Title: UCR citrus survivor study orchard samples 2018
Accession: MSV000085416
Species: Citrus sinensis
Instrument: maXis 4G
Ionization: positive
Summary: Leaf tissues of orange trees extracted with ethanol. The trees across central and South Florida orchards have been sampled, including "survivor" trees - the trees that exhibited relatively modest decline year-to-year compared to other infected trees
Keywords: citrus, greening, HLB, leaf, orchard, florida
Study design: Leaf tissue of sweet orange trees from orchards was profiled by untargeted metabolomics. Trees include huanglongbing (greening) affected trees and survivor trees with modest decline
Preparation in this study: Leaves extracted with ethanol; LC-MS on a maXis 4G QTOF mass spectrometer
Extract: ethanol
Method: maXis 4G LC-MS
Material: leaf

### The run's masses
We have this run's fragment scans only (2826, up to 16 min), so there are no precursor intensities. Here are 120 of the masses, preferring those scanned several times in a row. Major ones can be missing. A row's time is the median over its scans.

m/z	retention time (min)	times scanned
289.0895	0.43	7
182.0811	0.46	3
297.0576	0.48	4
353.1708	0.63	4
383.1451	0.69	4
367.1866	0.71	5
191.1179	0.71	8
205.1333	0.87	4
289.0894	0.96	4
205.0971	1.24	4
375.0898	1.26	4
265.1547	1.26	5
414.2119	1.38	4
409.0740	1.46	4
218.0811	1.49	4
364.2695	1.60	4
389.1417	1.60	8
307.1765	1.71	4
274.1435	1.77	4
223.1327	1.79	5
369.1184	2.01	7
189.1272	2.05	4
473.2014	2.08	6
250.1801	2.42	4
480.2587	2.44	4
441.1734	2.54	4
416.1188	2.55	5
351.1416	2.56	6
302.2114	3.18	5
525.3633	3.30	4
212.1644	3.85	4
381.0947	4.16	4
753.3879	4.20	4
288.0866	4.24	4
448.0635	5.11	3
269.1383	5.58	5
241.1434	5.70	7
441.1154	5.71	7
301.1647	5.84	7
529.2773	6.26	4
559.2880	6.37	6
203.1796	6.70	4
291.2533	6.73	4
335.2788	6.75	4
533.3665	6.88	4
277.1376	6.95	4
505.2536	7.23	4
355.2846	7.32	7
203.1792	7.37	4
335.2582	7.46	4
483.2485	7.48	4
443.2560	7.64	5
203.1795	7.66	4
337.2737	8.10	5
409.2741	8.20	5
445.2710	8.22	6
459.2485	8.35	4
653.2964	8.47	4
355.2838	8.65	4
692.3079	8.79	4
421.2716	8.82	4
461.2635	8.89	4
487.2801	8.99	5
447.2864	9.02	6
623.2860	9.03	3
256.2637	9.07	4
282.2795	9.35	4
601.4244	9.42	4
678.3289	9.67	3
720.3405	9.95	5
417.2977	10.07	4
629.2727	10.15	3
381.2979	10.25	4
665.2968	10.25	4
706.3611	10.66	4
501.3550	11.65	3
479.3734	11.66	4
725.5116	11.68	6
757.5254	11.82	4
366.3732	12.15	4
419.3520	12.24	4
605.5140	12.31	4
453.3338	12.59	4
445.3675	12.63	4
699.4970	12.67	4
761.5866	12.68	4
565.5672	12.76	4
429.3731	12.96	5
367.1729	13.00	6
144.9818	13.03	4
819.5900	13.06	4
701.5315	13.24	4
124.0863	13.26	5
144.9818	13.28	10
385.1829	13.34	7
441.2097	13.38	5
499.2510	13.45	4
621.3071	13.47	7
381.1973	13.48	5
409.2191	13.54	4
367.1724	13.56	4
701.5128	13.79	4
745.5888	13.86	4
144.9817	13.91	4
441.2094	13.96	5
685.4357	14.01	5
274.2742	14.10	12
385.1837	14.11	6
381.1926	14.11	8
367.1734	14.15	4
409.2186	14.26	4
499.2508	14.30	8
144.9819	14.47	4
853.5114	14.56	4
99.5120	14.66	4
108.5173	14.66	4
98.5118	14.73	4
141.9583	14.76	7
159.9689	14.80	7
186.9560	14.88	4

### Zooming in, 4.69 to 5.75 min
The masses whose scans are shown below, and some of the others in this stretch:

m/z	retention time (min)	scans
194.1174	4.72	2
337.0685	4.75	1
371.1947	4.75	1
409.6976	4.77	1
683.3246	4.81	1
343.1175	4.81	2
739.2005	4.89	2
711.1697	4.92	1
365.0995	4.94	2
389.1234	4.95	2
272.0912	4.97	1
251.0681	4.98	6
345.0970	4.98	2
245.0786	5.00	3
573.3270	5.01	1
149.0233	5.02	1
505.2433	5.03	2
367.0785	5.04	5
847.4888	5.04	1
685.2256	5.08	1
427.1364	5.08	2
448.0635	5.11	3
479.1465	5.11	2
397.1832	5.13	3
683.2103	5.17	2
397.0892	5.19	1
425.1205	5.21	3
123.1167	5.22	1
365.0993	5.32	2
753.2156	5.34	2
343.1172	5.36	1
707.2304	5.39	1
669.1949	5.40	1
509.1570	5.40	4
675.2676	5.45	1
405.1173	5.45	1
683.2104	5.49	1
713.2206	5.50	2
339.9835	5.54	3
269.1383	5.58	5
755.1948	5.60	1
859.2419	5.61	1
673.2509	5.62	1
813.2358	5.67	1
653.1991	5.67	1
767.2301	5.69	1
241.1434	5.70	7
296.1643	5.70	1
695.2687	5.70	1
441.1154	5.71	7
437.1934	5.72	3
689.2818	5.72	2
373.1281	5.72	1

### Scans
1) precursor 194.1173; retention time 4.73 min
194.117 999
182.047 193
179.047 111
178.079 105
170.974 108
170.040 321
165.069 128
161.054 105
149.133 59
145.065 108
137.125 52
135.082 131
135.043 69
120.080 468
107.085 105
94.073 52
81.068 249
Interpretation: Ion C11H16NO2+, likely [M+H]+ of C11H15NO2; structure open.

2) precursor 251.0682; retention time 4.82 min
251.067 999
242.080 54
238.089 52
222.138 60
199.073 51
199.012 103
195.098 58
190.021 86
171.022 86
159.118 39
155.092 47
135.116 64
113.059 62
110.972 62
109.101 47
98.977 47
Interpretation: The ion is C14H12NaO3+. Another ion of the same compound would help confirm this.

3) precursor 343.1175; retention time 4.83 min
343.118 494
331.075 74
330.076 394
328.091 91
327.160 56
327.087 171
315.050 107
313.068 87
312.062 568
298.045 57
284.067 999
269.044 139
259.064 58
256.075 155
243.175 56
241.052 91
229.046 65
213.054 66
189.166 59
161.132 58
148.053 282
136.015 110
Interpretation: Ion C19H19O6+, likely [M+H]+ of C19H18O6; structure open.

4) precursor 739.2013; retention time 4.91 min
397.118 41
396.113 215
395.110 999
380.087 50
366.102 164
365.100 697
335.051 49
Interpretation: Formula candidates: C26H40N2NaO21+, score 0.09.

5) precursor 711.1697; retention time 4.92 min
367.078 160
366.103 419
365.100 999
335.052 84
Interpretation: Best ion formula, uncertain: C36H32NaO14+. Confidence 0.83.
Possible structures for C18H16O7 [2M+Na]+ (probability): Trypacidin, COC(=O)C1=CC(=O)C=C(OC)C12Oc1cc(C)cc(OC)c1C2=O: 0.25 | something else: 0.75
Peaks: 335.052 C17H12NaO6+ | 365.100 C19H18NaO6+ | 367.078 C18H16NaO7+

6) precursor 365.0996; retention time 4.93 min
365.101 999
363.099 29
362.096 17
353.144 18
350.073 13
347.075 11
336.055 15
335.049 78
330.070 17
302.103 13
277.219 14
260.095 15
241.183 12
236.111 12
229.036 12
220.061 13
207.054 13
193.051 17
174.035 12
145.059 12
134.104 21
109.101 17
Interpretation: Best ion formula, uncertain: C19H18NaO6+. This scan alone may not settle the call.

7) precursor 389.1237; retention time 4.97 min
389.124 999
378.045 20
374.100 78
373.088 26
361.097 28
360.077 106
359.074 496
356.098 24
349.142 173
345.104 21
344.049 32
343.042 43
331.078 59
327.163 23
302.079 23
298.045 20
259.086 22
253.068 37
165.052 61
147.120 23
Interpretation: The ion is C20H21O8+. This scan alone may not settle the call.

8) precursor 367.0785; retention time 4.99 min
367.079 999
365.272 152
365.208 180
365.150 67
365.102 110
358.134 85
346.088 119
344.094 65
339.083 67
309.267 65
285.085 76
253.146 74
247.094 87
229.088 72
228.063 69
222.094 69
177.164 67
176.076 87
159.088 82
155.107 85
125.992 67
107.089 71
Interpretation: Best ion formula, uncertain: C18H16NaO7+.

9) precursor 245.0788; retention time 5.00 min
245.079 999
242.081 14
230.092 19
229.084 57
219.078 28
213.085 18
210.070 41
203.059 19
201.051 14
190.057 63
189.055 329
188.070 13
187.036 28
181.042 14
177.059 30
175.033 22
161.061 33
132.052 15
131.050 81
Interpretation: Best ion formula, uncertain: C12H14NaO4+. This scan alone may not settle the call. Confidence 0.89.
Peaks: 131.050 C9H7O+ | 187.036 C9H8NaO3+ (C3H6O lost) | 189.055 C11H9O3+ | 201.051 C10H10NaO3+ (C2H4O lost) | 245.079 precursor

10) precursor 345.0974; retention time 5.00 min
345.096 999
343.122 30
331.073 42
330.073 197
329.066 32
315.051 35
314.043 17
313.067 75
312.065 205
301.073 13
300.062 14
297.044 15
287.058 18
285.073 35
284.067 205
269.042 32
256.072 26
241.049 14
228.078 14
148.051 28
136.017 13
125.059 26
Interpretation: The ion is C18H17O7+. This scan alone may not settle the call.

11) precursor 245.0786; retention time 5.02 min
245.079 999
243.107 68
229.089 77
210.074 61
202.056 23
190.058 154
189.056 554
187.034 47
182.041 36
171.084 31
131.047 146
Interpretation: The ion is C12H14NaO4+. This scan alone may not settle the call.

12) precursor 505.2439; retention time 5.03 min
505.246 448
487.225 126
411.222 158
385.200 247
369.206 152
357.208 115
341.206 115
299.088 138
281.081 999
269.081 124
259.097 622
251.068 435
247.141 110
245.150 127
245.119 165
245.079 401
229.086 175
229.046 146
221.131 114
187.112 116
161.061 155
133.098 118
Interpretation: The ion is C27H37O9+. This scan alone may not settle the call.

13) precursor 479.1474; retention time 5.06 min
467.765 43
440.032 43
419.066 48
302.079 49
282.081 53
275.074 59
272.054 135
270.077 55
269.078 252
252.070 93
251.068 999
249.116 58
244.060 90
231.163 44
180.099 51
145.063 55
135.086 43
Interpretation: The ion is C28H24NaO6+. This scan alone may not settle the call. Confidence 0.91.
Peaks: 251.068 C14H12NaO3+ | 269.078 C14H14NaO4+

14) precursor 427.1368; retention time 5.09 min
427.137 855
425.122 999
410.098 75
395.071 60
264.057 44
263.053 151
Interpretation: The ion is C21H24NaO8+. This scan alone may not settle the call.

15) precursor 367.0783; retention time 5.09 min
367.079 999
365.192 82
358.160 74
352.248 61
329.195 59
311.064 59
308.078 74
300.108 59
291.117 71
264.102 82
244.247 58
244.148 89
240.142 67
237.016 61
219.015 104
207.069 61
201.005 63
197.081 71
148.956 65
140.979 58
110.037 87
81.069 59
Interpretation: Best ion formula, uncertain: C18H16NaO7+. This scan alone may not settle the call.

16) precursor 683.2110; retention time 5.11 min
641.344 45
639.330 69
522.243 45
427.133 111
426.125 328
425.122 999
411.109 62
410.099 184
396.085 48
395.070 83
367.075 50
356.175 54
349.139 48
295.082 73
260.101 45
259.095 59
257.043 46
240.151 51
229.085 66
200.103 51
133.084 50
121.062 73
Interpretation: Best ion formula, uncertain: C35H35N6O5S2+. Confidence 0.65.
Peaks: 121.062 C3H9N2O3+ | 200.103 C8H14N3O3+ | 260.101 C5H18N5O5S+

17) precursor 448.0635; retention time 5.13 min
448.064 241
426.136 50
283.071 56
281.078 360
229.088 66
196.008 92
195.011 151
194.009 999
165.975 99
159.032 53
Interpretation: Formula candidates: C19H18N3O6S2+, score 0.14.

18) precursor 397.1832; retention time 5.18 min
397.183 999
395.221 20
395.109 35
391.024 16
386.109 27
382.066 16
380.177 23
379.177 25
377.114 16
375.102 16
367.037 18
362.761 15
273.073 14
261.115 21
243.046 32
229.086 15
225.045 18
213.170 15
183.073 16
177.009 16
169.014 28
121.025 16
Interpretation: Best ion formula, uncertain: C18H30NaO8+.

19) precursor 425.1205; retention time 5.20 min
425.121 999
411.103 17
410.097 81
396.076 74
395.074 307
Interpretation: [M+Na]+ of C21H22O8, probably Nobiletin, COc1ccc(-c2cc(=O)c3c(OC)c(OC)c(OC)c(OC)c3o2)cc1OC. Confidence 0.72.
Possible structures for C21H22O8 [M+Na]+ (probability): Nobiletin, COc1ccc(-c2cc(=O)c3c(OC)c(OC)c(OC)c(OC)c3o2)cc1OC: 0.72 | something else: 0.28
Peaks: 395.074 C19H16NaO8+ (C2H6 lost) | 410.097 C20H19NaO8+• | 425.121 precursor

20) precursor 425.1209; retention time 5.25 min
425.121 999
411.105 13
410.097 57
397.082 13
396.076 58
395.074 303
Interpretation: [M+Na]+ of C21H22O8, probably Nobiletin, COc1ccc(-c2cc(=O)c3c(OC)c(OC)c(OC)c(OC)c3o2)cc1OC. Confidence 0.72.
Possible structures for C21H22O8 [M+Na]+ (probability): Nobiletin, COc1ccc(-c2cc(=O)c3c(OC)c(OC)c(OC)c(OC)c3o2)cc1OC: 0.72 | something else: 0.28
Peaks: 395.074 C19H16NaO8+ (C2H6 lost) | 410.097 C20H19NaO8+• | 411.105 C20H20NaO8+ (CH2 lost) | 425.121 precursor

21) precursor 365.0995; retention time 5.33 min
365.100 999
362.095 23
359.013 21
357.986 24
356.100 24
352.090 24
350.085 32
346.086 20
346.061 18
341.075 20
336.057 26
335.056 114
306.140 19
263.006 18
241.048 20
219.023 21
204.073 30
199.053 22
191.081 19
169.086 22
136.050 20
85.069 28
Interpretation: Ion C19H18NaO6+, likely [M+Na]+ of C19H18O6; structure open.

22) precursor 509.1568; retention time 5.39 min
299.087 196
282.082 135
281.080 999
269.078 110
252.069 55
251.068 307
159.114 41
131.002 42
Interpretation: Ion C29H26NaO7+, likely [M+Na]+ of C29H26O7; structure open. This scan alone may not settle the call. Confidence 0.86.
Peaks: 251.068 C14H12NaO3+ | 269.078 C14H14NaO4+ | 281.080 C17H13O4+

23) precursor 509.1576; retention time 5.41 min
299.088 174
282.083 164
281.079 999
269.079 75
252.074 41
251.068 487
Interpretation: Ion C29H26NaO7+, likely [M+Na]+ of C29H26O7; structure open. This scan alone may not settle the call. Confidence 0.86.
Peaks: 281.079 C15H14NaO4+ | 299.088 C15H16NaO5+

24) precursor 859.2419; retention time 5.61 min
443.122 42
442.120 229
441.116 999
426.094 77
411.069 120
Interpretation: The ion is C42H44NaO18+. Confidence 0.95.

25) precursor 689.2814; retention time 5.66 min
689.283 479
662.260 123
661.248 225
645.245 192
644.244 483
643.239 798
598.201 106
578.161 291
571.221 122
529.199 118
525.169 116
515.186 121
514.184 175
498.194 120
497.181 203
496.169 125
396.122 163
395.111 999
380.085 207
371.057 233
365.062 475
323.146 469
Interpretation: Neutral losses: C2H4 to 661.248, C2H6O to 643.239.

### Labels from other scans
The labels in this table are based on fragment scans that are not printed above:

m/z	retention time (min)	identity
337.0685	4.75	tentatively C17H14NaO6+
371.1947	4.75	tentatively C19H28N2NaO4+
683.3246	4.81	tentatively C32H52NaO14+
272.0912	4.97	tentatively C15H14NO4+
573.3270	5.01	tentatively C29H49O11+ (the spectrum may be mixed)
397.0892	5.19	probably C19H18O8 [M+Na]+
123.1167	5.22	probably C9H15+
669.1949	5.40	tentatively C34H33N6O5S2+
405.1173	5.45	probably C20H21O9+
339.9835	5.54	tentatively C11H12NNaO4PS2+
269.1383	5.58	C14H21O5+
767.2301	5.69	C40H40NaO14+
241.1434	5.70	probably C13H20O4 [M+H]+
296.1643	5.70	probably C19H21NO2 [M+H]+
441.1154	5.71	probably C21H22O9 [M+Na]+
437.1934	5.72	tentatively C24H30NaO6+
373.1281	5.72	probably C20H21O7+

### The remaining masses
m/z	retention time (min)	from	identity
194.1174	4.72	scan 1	probably C11H15NO2 [M+H]+
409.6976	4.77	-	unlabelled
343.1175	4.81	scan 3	probably C19H18O6 [M+H]+
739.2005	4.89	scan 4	unlabelled
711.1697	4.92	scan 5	tentatively C36H32NaO14+
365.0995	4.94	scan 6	tentatively C19H18NaO6+
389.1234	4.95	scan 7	probably C20H21O8+
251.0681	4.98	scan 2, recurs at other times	probably C14H12NaO3+ (perhaps background, or a peak's tail)
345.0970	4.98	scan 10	probably C18H17O7+
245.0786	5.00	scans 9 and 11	tentatively C12H14NaO4+
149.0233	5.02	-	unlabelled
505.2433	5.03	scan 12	probably C27H37O9+
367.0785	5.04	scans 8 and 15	tentatively C18H16NaO7+
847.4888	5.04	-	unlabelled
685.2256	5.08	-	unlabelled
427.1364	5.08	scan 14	probably C21H24NaO8+
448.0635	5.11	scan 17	unlabelled
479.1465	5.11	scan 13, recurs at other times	probably C28H24NaO6+ (perhaps background, or a peak's tail)
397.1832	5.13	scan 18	tentatively C18H30NaO8+
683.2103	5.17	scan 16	tentatively C35H35N6O5S2+
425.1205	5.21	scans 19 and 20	likely Nobiletin, C21H22O8 [M+Na]+
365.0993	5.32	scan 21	probably C19H18O6 [M+Na]+
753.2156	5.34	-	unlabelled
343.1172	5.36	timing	probably [M+H]+ of the molecule that gives 365.0993 (C19H18O6)
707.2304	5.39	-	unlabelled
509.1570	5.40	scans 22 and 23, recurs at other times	probably C29H26O7 [M+Na]+ (perhaps background, or a peak's tail)
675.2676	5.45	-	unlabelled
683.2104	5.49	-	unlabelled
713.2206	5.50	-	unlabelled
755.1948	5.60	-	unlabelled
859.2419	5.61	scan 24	C42H44NaO18+
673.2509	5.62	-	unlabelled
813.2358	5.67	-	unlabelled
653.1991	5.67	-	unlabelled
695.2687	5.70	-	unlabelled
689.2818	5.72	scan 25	unlabelled

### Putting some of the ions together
- At 5.32 min, 2 masses probably come from one molecule, C19H18O6: 365.0993 [M+Na]+ and 343.1172 [M+H]+.